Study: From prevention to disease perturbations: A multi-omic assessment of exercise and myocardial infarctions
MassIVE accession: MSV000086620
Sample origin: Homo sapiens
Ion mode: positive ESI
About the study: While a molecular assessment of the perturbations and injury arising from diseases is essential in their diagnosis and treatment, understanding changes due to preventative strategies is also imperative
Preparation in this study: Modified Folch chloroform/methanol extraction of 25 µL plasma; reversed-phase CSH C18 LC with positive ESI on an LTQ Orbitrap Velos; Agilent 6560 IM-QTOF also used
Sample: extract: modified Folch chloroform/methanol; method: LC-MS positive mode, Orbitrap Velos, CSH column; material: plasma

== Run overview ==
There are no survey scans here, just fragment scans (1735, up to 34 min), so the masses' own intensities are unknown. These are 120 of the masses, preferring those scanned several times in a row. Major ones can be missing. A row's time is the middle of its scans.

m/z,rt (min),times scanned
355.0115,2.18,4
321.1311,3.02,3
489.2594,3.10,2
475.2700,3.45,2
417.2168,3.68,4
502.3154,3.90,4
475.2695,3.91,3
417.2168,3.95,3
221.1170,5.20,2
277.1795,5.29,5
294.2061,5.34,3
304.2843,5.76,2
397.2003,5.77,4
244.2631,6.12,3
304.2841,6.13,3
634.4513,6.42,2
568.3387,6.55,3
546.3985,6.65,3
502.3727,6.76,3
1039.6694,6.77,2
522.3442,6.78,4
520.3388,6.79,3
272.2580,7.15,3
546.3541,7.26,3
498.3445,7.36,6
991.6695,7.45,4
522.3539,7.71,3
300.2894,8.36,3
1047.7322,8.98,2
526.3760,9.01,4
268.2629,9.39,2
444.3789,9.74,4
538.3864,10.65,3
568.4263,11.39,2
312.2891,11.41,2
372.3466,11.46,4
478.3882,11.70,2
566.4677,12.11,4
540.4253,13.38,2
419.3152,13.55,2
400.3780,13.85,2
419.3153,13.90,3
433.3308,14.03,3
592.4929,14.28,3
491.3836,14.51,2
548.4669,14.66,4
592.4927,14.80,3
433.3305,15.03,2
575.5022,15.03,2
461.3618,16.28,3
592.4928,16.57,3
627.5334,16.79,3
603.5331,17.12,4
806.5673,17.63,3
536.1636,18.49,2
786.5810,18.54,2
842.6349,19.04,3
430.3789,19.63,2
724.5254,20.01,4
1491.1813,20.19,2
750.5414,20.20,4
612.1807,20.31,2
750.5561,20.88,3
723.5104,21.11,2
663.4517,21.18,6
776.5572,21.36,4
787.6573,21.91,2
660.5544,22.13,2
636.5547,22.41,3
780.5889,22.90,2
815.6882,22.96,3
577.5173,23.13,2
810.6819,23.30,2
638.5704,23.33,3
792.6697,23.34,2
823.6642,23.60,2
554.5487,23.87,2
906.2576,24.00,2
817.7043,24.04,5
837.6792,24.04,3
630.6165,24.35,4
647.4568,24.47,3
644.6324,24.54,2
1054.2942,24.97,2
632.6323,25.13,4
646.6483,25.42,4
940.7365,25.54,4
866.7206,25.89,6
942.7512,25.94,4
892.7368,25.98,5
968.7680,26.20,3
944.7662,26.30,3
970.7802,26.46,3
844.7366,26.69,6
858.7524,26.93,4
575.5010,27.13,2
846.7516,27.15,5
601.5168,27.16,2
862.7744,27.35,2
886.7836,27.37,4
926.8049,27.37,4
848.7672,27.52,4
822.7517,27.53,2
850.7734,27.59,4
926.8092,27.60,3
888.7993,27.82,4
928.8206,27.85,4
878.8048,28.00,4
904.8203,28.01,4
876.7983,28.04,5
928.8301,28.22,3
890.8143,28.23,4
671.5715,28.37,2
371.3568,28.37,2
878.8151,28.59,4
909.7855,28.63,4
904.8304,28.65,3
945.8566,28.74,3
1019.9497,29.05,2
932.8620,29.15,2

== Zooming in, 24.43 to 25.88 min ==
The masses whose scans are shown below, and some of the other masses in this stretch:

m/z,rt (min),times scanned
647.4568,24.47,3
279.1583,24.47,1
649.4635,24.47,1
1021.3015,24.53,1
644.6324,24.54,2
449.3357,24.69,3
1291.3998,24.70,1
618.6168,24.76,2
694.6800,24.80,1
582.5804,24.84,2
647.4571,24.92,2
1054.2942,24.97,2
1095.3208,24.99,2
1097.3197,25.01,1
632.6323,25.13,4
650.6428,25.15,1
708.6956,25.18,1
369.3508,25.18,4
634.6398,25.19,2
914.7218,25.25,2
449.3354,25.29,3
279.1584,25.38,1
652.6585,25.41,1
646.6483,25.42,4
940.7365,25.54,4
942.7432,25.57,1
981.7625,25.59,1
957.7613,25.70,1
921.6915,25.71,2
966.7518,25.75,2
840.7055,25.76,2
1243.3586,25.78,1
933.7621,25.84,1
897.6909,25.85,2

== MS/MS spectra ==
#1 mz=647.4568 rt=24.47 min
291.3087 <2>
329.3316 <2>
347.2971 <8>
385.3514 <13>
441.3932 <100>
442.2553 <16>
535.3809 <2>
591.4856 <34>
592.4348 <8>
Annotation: Ion formula C42H64O3P+; adduct and structure open. A better scan would help confirm this. Some main peaks are unassigned, so the spectrum may be mixed.

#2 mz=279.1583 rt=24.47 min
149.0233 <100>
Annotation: Ion C16H23O4+, likely [M+H]+ of C16H22O4; structure open. Likely class: Benzene and substituted derivatives. A better scan would help confirm this.
Fragment ions:
- 149.0233 C8H5O3+
Candidates for C16H22O4 [M+H]+, with the chance of each:
- Dibutyl phthalate, CCCCOC(=O)c1ccccc1C(=O)OCCCC, p=0.25
- Diisobutyl phthalate, CC(C)COC(=O)c1ccccc1C(=O)OCC(C)C, p=0.07
- Octyl hydrogen phthalate, CCCCCCCCOC(=O)c1ccccc1C(=O)O, p=0.05
- none of these, p=0.63

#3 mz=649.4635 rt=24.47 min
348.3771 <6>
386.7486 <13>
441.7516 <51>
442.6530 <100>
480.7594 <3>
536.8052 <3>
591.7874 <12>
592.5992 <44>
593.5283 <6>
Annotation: Best ion formula, uncertain: C42H64O3P+. The selected precursor is its M+2 isotope peak.

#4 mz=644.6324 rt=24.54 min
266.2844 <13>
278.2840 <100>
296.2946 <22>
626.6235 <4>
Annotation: Ion formula C43H82NO2+; adduct and structure open.
Fragment ions:
- 266.2844 C18H36N+
- 278.2840 C19H36N+
- 296.2946 C19H38NO+
- 626.6235 C43H80NO+

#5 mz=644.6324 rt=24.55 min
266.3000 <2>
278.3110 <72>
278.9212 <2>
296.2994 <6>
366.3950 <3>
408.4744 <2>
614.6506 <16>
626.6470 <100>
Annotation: Ion formula C43H82NO2+; adduct and structure open. A better scan would help confirm this. Some main peaks are unassigned, so the spectrum may be mixed.

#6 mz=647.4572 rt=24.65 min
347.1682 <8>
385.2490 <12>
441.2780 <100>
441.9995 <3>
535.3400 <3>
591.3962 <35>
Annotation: Ion formula C42H64O3P+; adduct and structure open. A better scan would help confirm this.

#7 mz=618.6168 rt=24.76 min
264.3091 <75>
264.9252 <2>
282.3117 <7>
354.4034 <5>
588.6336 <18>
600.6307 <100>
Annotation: Ion formula C41H80NO2+; adduct and structure open. A better scan would help confirm this. Some main peaks are unassigned, so the spectrum may be mixed.

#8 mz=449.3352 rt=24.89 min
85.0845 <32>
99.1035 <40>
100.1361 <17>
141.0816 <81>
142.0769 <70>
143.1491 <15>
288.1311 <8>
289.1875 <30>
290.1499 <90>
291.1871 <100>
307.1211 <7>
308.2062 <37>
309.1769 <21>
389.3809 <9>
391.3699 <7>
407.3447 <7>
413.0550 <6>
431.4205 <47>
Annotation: Best ion formula, uncertain: C26H45N2O4+. A better scan would help confirm this. Some main peaks are unassigned, so the spectrum may be mixed.

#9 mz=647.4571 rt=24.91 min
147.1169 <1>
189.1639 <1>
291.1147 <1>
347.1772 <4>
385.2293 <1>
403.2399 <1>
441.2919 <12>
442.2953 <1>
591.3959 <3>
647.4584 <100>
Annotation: [M+H]+ of C42H63O3P; best candidate, uncertain: Irgafos 168, CC(C)(C)c1ccc(OP(Oc2ccc(C(C)(C)C)cc2C(C)(C)C)Oc2ccc(C(C)(C)C)cc2C(C)(C)C)c(C(C)(C)C)c1.
Fragment ions:
- 147.1169 C11H15+
- 189.1639 C14H21+
- 291.1147 C16H20O3P+
- 347.1772 C20H28O3P+
- 403.2399 C24H36O3P+
- 591.3959 C38H56O3P+
- 647.4584 C42H64O3P+ (precursor)
Candidates for C42H63O3P [M+H]+, with the chance of each:
- Irgafos 168, CC(C)(C)c1ccc(OP(Oc2ccc(C(C)(C)C)cc2C(C)(C)C)Oc2ccc(C(C)(C)C)cc2C(C)(C)C)c(C(C)(C)C)c1, p=0.61
- tris(3,5-ditert-butylphenyl) phosphite, CC(C)(C)c1cc(OP(Oc2cc(C(C)(C)C)cc(C(C)(C)C)c2)Oc2cc(C(C)(C)C)cc(C(C)(C)C)c2)cc(C(C)(C)C)c1, p=0.07
- none of these, p=0.32

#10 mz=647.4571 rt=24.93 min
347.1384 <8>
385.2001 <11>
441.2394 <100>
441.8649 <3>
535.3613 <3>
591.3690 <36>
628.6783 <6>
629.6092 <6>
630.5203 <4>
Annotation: Ion formula C42H64O3P+; adduct and structure open. A better scan would help confirm this.

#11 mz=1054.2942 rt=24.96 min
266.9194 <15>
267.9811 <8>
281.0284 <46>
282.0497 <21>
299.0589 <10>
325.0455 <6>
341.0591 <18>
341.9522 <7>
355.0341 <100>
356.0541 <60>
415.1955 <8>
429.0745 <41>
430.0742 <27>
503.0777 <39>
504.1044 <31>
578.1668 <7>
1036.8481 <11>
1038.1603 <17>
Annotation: Reads as siloxane background ion. A better scan would help confirm this.

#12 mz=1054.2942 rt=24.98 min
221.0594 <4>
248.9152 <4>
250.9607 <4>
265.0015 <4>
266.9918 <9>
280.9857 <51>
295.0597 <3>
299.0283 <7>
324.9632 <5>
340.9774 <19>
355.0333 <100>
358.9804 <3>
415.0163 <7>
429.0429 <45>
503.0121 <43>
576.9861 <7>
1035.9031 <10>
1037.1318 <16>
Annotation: Reads as siloxane background ion. A better scan would help confirm this.

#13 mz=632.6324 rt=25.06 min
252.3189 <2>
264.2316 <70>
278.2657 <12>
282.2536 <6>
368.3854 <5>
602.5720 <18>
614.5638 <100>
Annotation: Ion formula C42H82NO2+; adduct and structure open. A better scan would help confirm this. Some main peaks are unassigned, so the spectrum may be mixed.

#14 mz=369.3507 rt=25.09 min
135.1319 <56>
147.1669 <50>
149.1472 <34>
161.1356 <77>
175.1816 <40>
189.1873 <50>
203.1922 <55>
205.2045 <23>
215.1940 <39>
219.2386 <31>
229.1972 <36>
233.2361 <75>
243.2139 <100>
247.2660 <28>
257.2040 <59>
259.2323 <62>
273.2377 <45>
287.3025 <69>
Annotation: Best ion formula, uncertain: C27H45+. A better scan would help confirm this. Some main peaks are unassigned, so the spectrum may be mixed.

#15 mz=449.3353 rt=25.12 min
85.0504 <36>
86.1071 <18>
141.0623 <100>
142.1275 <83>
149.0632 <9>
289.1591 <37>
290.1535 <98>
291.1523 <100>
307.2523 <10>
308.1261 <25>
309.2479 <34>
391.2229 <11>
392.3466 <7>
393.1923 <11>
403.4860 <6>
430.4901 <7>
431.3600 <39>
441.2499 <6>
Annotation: Best ion formula, uncertain: C26H45N2O4+. A better scan would help confirm this. Some main peaks are unassigned, so the spectrum may be mixed.

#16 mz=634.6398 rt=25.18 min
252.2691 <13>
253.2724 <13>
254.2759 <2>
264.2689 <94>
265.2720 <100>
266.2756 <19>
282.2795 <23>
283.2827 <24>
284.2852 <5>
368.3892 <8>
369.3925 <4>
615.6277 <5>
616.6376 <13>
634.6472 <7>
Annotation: Best ion formula, uncertain: C42H82NO2+. The selected precursor is its M+2 isotope peak.

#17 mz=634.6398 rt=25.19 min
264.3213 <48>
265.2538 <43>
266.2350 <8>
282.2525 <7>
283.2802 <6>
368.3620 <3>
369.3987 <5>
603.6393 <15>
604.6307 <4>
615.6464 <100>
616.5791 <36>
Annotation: Best ion formula, uncertain: C42H82NO2+. The selected precursor is its M+2 isotope peak.

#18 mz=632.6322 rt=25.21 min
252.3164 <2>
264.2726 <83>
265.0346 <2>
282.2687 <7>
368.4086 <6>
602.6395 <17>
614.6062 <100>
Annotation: Best ion formula, uncertain: C42H82NO2+. A better scan would help confirm this. Some main peaks are unassigned, so the spectrum may be mixed.

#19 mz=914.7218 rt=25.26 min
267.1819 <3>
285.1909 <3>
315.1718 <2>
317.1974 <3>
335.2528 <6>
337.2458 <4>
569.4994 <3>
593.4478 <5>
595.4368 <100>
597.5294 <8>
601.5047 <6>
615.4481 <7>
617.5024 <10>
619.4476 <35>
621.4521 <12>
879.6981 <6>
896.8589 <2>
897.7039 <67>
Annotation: Ion C59H96NO6+, likely [M+NH4]+ of C59H92O6; structure open.
Fragment ions:
- 595.4368 C38H59O5+
- 621.4521 C40H61O5+

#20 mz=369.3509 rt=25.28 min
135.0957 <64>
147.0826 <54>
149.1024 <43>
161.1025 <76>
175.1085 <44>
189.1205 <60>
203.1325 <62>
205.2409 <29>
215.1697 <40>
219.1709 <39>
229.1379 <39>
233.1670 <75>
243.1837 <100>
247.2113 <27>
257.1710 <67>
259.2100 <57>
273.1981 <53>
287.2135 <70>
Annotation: Best ion formula, uncertain: C27H45+. A better scan would help confirm this. Some main peaks are unassigned, so the spectrum may be mixed.

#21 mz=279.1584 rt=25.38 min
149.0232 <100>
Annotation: Ion C16H23O4+, likely [M+H]+ of C16H22O4; structure open. A better scan would help confirm this.
Fragment ions:
- 149.0232 C8H5O3+
Candidates for C16H22O4 [M+H]+, with the chance of each:
- Dibutyl phthalate, CCCCOC(=O)c1ccccc1C(=O)OCCCC, p=0.25
- Diisobutyl phthalate, CC(C)COC(=O)c1ccccc1C(=O)OCC(C)C, p=0.07
- Octyl hydrogen phthalate, CCCCCCCCOC(=O)c1ccccc1C(=O)O, p=0.05
- none of these, p=0.63

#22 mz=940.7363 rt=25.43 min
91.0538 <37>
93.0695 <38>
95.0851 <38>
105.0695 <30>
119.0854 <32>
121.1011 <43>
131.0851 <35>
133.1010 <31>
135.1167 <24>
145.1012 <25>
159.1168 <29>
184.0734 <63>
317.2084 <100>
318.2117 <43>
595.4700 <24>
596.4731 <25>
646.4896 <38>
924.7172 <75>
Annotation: Level 3: TG 58:12 | C61H94O6 | [M+NH4]+.
Fragment ions:
- 91.0538 C7H7+
- 93.0695 C7H9+
- 95.0851 C7H11+
- 105.0695 C8H9+
- 119.0854 C9H11+
- 121.1011 C9H13+
- 131.0851 C10H11+
- 133.1010 C10H13+
- 135.1167 C10H15+
- 145.1012 C11H13+
- 159.1168 C12H15+
- 595.4700 C39H63O4+
- 924.7172 C61H96O6+•

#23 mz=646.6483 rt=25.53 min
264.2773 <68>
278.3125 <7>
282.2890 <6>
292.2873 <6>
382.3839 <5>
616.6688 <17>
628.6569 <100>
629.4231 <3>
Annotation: Ion formula C43H84NO2+; adduct and structure open. A better scan would help confirm this. Some main peaks are unassigned, so the spectrum may be mixed.

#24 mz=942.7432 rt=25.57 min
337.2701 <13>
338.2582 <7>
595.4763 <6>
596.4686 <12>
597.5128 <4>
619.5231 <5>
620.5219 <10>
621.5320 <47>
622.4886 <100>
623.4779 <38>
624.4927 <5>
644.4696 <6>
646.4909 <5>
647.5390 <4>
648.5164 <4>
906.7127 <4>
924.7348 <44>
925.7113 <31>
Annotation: Best ion formula, uncertain: C61H98NO6+. The selected precursor is its M+2 isotope peak.

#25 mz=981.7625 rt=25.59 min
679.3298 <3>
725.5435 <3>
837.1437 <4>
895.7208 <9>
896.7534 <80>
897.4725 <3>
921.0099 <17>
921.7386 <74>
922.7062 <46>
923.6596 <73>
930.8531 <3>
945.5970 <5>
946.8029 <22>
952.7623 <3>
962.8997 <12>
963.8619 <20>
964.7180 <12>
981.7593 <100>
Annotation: Best ion formula, uncertain: C63H101N2O6+. Another ion of the same compound would help confirm this.

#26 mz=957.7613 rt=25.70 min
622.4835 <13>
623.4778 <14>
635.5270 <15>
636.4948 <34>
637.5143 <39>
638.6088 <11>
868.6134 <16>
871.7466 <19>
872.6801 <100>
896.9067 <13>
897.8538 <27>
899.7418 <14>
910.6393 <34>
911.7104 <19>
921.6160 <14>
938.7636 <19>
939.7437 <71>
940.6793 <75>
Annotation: Best ion formula, uncertain: C61H101N2O6+. Another ion of the same compound would help confirm this.

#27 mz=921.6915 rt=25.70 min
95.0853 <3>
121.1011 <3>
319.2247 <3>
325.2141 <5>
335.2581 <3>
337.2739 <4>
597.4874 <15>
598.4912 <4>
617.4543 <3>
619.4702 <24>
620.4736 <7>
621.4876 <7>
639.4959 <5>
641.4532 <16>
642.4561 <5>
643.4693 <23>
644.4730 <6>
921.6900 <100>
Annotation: Best ion formula, uncertain: C59H94NaO6+.
Fragment ions:
- 95.0853 C7H11+
- 121.1011 C9H13+
- 319.2247 C18H32NaO3+
- 325.2141 C20H30NaO2+
- 335.2581 C21H35O3+
- 337.2739 C21H37O3+
- 641.4532 C41H62NaO4+
- 921.6900 C59H94NaO6+ (precursor)

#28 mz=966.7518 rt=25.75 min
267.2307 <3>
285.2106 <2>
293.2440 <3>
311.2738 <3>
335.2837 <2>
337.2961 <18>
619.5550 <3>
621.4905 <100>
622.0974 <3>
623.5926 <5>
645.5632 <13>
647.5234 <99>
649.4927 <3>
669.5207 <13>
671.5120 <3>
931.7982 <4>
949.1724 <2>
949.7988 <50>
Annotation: Ion formula C63H100NO6+; adduct and structure open. Likely class: Glycerolipids.
Fragment ions:
- 621.4905 C44H63NO+•
- 647.5234 C40H71O6+

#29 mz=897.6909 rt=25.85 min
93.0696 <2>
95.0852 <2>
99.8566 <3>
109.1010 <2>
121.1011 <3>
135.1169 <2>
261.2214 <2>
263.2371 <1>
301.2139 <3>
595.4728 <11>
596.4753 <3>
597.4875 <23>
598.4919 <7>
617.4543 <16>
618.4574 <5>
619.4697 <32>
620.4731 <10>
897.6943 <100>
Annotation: Ion C57H94NaO6+, likely [M+Na]+ of C57H94O6; structure open.
Fragment ions:
- 93.0696 C7H9+
- 95.0852 C7H11+
- 109.1010 C8H13+
- 121.1011 C9H13+
- 135.1169 C10H15+
- 261.2214 C18H29O+
- 263.2371 C18H31O+
- 301.2139 C18H30NaO2+
- 595.4728 C39H63O4+
- 897.6943 C57H94NaO6+ (precursor)

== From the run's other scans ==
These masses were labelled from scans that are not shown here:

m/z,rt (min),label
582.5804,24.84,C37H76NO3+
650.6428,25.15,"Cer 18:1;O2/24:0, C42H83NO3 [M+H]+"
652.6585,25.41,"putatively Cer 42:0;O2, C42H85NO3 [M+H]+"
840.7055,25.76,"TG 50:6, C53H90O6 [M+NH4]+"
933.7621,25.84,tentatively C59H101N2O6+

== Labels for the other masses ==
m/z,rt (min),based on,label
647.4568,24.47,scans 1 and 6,probably C42H64O3P+ (the spectrum may be mixed)
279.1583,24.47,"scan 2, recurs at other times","probably C16H22O4 [M+H]+ (perhaps background, or a peak's tail)"
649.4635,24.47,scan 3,perhaps an isotope peak of C42H64O3P+
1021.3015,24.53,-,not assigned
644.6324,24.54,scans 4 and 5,C43H82NO2+
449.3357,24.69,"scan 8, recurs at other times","tentatively C26H45N2O4+ (the spectrum may be mixed) (perhaps background, or a peak's tail)"
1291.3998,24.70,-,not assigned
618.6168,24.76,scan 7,probably C41H80NO2+ (the spectrum may be mixed)
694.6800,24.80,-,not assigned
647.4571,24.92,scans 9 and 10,"tentatively Irgafos 168, C42H63O3P [M+H]+, usually a lab contaminant"
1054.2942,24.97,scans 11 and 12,probably a siloxane background ion
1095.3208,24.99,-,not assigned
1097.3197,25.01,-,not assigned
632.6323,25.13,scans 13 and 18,probably C42H82NO2+ (the spectrum may be mixed)
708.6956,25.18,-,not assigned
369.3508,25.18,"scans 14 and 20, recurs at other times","tentatively C27H45+ (the spectrum may be mixed) (perhaps background, or a peak's tail)"
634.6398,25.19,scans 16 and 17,perhaps an isotope peak of C42H82NO2+
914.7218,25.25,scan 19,probably C59H92O6 [M+NH4]+
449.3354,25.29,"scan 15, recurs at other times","tentatively C26H45N2O4+ (the spectrum may be mixed) (perhaps background, or a peak's tail)"
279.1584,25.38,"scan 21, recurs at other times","probably C16H22O4 [M+H]+ (perhaps background, or a peak's tail)"
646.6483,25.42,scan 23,probably C43H84NO2+ (the spectrum may be mixed)
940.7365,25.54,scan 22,"TG 58:12, C61H94O6 [M+NH4]+"
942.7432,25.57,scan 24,perhaps an isotope peak of C61H98NO6+
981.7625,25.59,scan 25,tentatively C63H101N2O6+
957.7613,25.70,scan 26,tentatively C61H101N2O6+
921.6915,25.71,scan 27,tentatively C59H94NaO6+
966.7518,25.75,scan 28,C63H100NO6+
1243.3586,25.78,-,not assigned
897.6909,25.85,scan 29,probably C57H94O6 [M+Na]+